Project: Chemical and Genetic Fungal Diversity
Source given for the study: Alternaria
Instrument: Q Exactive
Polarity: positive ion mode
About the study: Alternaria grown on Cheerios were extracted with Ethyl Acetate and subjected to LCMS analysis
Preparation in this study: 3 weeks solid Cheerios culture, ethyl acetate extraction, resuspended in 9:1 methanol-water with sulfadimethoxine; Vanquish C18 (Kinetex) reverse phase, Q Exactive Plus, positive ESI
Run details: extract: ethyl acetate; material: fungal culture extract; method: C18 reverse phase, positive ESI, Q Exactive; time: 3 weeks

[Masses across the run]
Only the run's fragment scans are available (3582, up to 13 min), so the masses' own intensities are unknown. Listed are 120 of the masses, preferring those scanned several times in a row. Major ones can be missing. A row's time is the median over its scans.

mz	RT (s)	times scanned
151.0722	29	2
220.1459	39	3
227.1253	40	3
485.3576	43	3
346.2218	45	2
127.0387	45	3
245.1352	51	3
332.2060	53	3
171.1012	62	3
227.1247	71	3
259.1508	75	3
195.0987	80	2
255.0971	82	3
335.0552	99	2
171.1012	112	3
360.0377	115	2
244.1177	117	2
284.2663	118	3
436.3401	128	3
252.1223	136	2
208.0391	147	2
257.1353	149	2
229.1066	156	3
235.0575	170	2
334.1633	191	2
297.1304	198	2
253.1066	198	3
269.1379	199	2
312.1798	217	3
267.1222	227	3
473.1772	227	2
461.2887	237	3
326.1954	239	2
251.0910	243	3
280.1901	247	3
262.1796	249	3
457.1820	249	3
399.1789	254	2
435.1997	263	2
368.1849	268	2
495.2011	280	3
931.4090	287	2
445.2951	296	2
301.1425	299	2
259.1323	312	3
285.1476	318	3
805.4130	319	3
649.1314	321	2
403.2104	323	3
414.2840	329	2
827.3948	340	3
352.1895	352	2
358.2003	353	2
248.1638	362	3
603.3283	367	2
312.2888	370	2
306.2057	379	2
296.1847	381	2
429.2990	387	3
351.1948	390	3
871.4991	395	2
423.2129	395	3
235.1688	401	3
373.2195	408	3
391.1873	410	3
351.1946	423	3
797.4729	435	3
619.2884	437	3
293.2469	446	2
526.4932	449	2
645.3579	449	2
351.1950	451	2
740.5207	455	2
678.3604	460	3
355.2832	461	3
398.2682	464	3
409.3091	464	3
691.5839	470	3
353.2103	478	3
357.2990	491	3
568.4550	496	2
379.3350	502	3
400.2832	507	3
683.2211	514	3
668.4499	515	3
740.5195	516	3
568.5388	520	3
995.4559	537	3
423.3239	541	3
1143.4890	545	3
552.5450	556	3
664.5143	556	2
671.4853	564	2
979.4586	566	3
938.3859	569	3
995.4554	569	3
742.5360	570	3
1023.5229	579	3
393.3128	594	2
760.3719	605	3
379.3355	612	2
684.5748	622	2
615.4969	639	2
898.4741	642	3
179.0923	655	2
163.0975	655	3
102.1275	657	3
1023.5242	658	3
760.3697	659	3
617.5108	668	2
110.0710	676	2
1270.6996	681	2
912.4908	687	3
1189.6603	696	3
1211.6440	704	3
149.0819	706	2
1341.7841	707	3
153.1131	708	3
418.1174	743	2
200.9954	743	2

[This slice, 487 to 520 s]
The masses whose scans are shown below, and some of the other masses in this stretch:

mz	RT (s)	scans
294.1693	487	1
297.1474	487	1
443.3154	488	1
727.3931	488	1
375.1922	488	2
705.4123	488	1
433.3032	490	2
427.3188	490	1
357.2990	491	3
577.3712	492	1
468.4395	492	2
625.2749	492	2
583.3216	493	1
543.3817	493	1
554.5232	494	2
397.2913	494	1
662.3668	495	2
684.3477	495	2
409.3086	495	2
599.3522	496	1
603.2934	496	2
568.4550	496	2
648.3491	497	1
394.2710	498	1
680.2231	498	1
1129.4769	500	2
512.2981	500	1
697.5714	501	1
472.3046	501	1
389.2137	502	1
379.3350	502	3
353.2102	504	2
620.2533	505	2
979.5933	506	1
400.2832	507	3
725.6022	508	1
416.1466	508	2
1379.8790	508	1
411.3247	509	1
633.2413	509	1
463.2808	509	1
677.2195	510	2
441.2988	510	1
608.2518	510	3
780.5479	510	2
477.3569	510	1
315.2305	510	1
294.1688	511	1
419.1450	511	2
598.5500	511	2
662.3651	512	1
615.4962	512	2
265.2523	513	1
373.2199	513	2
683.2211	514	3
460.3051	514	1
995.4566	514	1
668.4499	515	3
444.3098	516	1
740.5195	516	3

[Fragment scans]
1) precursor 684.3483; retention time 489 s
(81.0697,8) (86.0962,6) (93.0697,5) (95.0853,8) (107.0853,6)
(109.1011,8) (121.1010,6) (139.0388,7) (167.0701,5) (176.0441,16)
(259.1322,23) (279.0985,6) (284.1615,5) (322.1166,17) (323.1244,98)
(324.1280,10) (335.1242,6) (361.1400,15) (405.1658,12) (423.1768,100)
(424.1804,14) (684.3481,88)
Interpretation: By mass alone: 139.0388 C7H7O3+, 121.1010 C9H13+, 109.1011 C8H13+, 95.0853 C7H11+, 81.0697 C6H9+.

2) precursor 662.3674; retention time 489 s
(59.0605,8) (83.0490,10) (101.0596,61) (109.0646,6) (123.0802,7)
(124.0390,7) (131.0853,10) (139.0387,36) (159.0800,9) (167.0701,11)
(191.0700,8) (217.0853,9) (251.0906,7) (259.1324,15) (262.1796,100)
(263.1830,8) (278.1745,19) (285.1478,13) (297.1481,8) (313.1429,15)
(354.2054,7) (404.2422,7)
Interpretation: By mass alone: 139.0387 C7H7O3+, 131.0853 C10H11+, 101.0596 C5H9O2+, 83.0490 C5H7O+, 59.0605 C2H7N2+. Ranked ion formulas (unconfirmed): C39H52NO8+ 0.46.

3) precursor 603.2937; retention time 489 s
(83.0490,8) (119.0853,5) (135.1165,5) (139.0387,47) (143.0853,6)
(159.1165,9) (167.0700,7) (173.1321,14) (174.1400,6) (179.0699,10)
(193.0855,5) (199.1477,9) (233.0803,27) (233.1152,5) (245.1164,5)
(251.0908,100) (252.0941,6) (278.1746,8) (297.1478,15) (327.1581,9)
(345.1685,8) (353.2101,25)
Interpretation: Best ion formula, uncertain: C34H44NaO8+. This scan alone may not settle the call. (p = 0.70)

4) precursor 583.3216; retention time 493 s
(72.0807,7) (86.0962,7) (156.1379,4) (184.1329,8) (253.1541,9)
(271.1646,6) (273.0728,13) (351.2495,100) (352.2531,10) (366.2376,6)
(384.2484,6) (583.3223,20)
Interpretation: By mass alone: 86.0962 C5H12N+, 72.0807 C4H10N+.

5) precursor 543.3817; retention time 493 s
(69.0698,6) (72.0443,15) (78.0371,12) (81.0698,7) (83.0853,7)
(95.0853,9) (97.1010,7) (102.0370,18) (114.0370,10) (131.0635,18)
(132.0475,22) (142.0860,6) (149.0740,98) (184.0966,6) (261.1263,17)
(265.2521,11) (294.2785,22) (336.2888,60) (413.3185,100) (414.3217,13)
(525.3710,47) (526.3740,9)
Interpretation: Fragment formulas: 413.3185 C23H45N2O2S+, 149.0740 C5H13N2OS+. C29H55N2O5S+; most likely C29H54N2O5S as [M+H]+. No structure assigned. (p = 0.93).
Possible structures for C29H54N2O5S [M+H]+ (probability): CCCCCCCCC=CCCCCCCCC(=O)SCCNC(=O)CCNC(=O)C(O)C(C)(C)CO (in silico) (11%); not listed (89%)

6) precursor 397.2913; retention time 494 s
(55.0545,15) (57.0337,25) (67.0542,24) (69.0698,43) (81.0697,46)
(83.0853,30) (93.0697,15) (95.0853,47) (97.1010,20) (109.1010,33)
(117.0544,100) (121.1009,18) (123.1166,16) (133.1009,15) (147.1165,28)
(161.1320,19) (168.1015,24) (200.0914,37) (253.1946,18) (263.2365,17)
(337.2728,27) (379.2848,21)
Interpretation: By mass alone: 117.0544 C5H9O3+, 109.1010 C8H13+, 95.0853 C7H11+, 81.0697 C6H9+, 69.0698 C5H9+.

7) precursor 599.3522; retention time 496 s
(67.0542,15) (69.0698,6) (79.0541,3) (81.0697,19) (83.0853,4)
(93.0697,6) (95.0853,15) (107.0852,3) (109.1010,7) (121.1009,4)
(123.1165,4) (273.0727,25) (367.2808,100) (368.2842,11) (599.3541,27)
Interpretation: By mass alone: 109.1010 C8H13+, 95.0853 C7H11+, 81.0697 C6H9+, 69.0698 C5H9+, 67.0542 C5H7+.

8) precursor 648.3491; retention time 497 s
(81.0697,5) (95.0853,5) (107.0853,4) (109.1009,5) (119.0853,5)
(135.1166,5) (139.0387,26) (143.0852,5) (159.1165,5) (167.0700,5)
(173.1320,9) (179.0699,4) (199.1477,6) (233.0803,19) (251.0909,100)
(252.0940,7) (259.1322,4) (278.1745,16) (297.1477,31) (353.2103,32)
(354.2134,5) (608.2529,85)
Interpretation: By mass alone: 173.1320 C13H17+, 139.0387 C7H7O3+, 135.1166 C10H15+, 119.0853 C9H11+, 95.0853 C7H11+.

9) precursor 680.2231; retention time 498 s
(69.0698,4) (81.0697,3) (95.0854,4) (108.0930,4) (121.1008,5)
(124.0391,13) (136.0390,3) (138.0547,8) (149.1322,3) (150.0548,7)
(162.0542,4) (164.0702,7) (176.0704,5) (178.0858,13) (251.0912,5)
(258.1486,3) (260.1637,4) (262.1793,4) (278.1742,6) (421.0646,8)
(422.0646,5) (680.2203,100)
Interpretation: By mass alone: 138.0547 C7H8NO2+, 124.0391 C6H6NO2+, 121.1008 C9H13+, 95.0854 C7H11+, 69.0698 C5H9+.

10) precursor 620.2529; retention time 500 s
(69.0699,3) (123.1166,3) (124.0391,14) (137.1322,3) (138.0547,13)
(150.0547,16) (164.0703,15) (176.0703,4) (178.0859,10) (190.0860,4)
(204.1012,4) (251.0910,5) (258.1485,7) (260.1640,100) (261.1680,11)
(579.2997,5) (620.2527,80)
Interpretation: Ranked ion formulas (unconfirmed): C27H42NO15+ 0.82. Assuming C27H42NO15+: assigned ions: 260.1640 C16H22NO2+, 150.0547 C8H8NO2+.

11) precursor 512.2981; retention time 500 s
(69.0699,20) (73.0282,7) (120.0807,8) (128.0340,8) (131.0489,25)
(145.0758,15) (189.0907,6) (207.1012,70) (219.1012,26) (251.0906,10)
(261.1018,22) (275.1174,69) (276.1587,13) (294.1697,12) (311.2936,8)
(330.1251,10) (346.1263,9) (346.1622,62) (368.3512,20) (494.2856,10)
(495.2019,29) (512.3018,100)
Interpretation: By mass alone: 145.0758 C9H9N2+, 128.0340 C5H6NO3+, 120.0807 C8H10N+, 73.0282 C3H5O2+, 69.0699 C5H9+.

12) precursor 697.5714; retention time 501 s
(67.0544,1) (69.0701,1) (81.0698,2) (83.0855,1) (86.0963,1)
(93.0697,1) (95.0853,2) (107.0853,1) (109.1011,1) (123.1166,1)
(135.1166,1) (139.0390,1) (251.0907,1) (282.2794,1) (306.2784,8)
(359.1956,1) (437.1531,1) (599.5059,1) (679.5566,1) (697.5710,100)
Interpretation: Best ion formula, uncertain: C40H77N2O7+. This ion alone may not settle the call. (p = 0.74)

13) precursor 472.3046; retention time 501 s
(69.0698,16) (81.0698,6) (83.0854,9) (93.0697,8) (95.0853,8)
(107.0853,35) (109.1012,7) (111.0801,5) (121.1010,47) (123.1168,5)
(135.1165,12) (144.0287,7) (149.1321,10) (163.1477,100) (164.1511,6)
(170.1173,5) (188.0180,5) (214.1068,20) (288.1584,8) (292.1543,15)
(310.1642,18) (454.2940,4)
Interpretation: Assigned product ions: 310.1642 C16H24NO5+, 214.1068 C10H16NO4+, 163.1477 C12H19+, 121.1010 C9H13+, 107.0853 C8H11+, 69.0698 C5H9+. Ion formula C28H42NO5+; adduct and structure open. (p = 0.96)

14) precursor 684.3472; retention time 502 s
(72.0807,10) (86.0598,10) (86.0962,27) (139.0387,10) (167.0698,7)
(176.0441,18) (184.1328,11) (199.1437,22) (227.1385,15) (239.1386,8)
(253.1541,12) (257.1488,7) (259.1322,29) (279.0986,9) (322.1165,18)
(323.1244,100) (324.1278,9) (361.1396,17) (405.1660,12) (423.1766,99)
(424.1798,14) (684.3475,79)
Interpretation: By mass alone: 139.0387 C7H7O3+, 86.0962 C5H12N+, 86.0598 C4H8NO+, 72.0807 C4H10N+. Often a marker: 86.0962 (leucine or isoleucine immonium); isomers are possible.

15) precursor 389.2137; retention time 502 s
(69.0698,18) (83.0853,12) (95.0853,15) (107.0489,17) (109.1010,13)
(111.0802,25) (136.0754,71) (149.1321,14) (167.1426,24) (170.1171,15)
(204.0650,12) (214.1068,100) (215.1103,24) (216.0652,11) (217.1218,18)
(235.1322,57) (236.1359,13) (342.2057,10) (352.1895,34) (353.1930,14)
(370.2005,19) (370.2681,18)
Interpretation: By mass alone: 167.1426 C11H19O+, 136.0754 C8H10NO+, 111.0802 C7H11O+, 107.0489 C7H7O+, 69.0698 C5H9+. Often a marker: 136.0754 (tyrosine immonium); isomers are possible.

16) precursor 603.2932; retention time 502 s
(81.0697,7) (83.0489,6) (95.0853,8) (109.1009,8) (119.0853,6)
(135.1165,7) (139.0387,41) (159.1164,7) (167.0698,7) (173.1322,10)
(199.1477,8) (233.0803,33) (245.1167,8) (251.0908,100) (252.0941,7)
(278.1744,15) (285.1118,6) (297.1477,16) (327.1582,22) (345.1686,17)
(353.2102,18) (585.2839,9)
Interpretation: By mass alone: 173.1322 C13H17+, 139.0387 C7H7O3+, 109.1009 C8H13+, 95.0853 C7H11+, 81.0697 C6H9+. Ranked ion formulas (unconfirmed): C36H43O8+ 0.88. Top candidate: [M+H]+ of C36H42O8.

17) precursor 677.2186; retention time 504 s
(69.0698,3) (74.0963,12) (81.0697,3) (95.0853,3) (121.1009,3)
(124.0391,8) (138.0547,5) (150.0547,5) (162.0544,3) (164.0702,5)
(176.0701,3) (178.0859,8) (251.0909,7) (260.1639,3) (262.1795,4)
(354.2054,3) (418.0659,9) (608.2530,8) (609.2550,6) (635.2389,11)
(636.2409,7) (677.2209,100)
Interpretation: By mass alone: 138.0547 C7H8NO2+, 124.0391 C6H6NO2+, 121.1009 C9H13+, 74.0963 C4H12N+, 69.0698 C5H9+.

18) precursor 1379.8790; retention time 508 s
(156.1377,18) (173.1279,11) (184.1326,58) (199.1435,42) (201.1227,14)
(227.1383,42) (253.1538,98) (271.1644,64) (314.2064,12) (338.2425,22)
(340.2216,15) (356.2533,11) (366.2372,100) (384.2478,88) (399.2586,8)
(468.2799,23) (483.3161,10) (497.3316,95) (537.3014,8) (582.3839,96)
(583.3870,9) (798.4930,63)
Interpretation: By mass alone: 173.1279 C8H17N2O2+, 156.1377 C9H18NO+.

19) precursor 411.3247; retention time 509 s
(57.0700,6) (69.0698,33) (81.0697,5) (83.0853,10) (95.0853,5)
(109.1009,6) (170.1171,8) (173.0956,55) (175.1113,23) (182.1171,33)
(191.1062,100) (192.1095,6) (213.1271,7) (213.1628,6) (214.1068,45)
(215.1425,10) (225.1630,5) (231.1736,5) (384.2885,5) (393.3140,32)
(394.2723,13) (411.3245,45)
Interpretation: Neutral losses: H2O to 393.3140. Fragment formulas: 191.1062 C12H15O2+, 173.0956 C12H13O+, 69.0698 C5H9+. [M+H]+ of C28H42O2; a weak lead is CC(C)C(C)C=CC(C)C1CCC2C3=C(CCC21C)C1(C)CCC(O)CC1=CC3=O or something close to it. (p = 0.51).
Possible structures (probability): CC(C)C(C)C=CC(C)C1CCC2C3=C(CCC21C)C1(C)CCC(O)CC1=CC3=O as [M+H]+ (36%); Ergosterol peroxide, CC(C)C(C)C=CC(C)C1CCC2C1(C)CCC1C23C=CC2(CC(O)CCC12C)OO3 as [M+H-H2O]+ (5%); not listed (59%)

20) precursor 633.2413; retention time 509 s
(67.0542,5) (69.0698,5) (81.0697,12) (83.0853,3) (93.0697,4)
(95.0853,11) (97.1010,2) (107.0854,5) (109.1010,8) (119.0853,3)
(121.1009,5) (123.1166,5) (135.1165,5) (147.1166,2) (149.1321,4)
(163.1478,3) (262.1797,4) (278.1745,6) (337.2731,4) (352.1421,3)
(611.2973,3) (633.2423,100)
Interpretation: By mass alone: 121.1009 C9H13+, 109.1010 C8H13+, 95.0853 C7H11+, 81.0697 C6H9+, 67.0542 C5H7+.

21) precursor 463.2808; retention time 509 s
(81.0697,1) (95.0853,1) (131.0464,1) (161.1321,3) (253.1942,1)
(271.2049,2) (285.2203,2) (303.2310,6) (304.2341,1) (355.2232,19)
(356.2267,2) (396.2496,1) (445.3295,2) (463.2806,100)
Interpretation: Assigned product ions: 355.2232 C21H32NaO3+, 303.2310 C20H31O2+, 271.2049 C19H27O+, 161.1321 C12H17+. C28H40NaO4+; most likely C28H40O4 as [M+Na]+. No structure assigned. (p = 0.82).
Possible structures for C28H40O4 [M+Na]+ (probability): Jiangxienone, CC(C)C(C)C=CC(C)C1CCC2C(=CC(=O)OC3(C)CCC=CC3=O)C(=O)CCC21C (43%); not listed (57%)

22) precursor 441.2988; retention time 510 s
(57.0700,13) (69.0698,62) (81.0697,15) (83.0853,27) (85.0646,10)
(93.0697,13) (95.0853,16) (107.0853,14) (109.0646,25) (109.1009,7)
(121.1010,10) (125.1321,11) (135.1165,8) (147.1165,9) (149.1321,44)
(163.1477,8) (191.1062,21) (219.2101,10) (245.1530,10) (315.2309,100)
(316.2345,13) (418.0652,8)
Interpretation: Elutes with scan 21, and the two masses fit one molecule, C28H40O4, as [M+Na]+ there and [M+H]+ here. That would make the ion C28H41O4+.
Possible structures for C28H40O4 [M+H]+ (probability): Jiangxienone, CC(C)C(C)C=CC(C)C1CCC2C(=CC(=O)OC3(C)CCC=CC3=O)C(=O)CCC21C (17%); not listed (83%)

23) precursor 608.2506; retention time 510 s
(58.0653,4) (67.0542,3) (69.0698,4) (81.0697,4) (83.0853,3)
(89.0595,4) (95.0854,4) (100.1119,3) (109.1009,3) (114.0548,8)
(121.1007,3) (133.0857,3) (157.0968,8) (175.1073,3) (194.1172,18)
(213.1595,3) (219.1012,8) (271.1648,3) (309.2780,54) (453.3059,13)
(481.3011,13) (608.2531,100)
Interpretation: By mass alone: 157.0968 C7H13N2O2+, 114.0548 C5H8NO2+, 95.0854 C7H11+, 89.0595 C4H9O2+, 58.0653 C3H8N+.

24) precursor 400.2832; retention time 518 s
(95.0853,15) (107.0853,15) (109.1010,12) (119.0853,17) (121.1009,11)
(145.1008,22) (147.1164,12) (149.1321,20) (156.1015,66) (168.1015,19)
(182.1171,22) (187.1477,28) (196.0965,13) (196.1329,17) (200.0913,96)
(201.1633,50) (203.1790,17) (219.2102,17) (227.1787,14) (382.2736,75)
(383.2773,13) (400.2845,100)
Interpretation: Neutral losses: H2O to 382.2736. Peaks explained: 382.2736 C25H36NO2+, 156.1015 C8H14NO2+. C25H38NO3+; most likely C25H37NO3 as [M+H]+. No structure assigned. (p = 0.92).
Possible structures for C25H37NO3 [M+H]+ (probability): CC=C(C)C1C(C)=CC2CCCC(C)C2C1C(=O)C1=C(O)C(C(C)C)N(C)C1=O (42%); CC=C(C)C1C(C)=CC2CCCC(C)C2C1C(O)=C1C(=O)NC(C(C)CC)C1=O (in silico) (4%); not listed (54%)

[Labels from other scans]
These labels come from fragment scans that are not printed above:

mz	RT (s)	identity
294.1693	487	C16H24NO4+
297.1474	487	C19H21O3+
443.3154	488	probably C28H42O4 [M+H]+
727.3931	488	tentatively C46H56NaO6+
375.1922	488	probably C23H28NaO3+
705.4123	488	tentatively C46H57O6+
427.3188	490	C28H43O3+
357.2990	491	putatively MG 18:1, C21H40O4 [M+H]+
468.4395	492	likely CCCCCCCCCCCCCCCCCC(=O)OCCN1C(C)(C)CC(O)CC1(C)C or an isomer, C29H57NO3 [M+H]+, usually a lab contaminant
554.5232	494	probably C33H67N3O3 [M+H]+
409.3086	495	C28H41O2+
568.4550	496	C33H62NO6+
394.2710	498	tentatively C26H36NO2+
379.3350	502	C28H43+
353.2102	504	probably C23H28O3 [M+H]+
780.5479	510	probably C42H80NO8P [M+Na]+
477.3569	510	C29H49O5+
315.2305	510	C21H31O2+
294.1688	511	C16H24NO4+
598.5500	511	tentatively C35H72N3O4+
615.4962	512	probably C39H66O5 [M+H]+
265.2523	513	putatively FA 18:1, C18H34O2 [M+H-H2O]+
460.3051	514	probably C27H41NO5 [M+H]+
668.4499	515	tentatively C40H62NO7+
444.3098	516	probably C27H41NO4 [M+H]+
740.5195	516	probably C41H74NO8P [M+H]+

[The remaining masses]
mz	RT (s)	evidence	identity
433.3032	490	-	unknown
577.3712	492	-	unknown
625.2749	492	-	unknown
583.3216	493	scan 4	unknown
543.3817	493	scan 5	probably C29H54N2O5S [M+H]+
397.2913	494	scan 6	unknown
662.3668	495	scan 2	unknown
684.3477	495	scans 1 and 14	unknown
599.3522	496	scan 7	unknown
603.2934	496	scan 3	tentatively C34H44NaO8+
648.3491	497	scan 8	unknown
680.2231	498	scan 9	unknown
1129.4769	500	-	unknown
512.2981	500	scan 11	unknown
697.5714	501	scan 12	tentatively C40H77N2O7+
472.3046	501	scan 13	C28H42NO5+
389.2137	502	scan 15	unknown
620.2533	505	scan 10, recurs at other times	unknown (perhaps background, or a peak's tail)
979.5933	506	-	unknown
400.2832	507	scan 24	probably C25H37NO3 [M+H]+
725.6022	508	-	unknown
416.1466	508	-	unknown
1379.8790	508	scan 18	unknown
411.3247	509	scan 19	tentatively CC(C)C(C)C=CC(C)C1CCC2C3=C(CCC21C)C1(C)CCC(O)CC1=CC3=O or an isomer, C28H42O2 [M+H]+
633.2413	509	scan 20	unknown
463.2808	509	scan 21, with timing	probably [M+Na]+ of the molecule that gives 441.2988 (C28H40O4)
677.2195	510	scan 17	unknown
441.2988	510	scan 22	probably C28H40O4 [M+H]+
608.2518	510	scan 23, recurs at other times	unknown (perhaps background, or a peak's tail)
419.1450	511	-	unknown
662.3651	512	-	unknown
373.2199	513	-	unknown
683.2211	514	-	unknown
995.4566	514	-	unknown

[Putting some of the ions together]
- At 510 s, 2 masses probably come from one molecule, C28H40O4: 441.2988 [M+H]+ and 463.2808 [M+Na]+.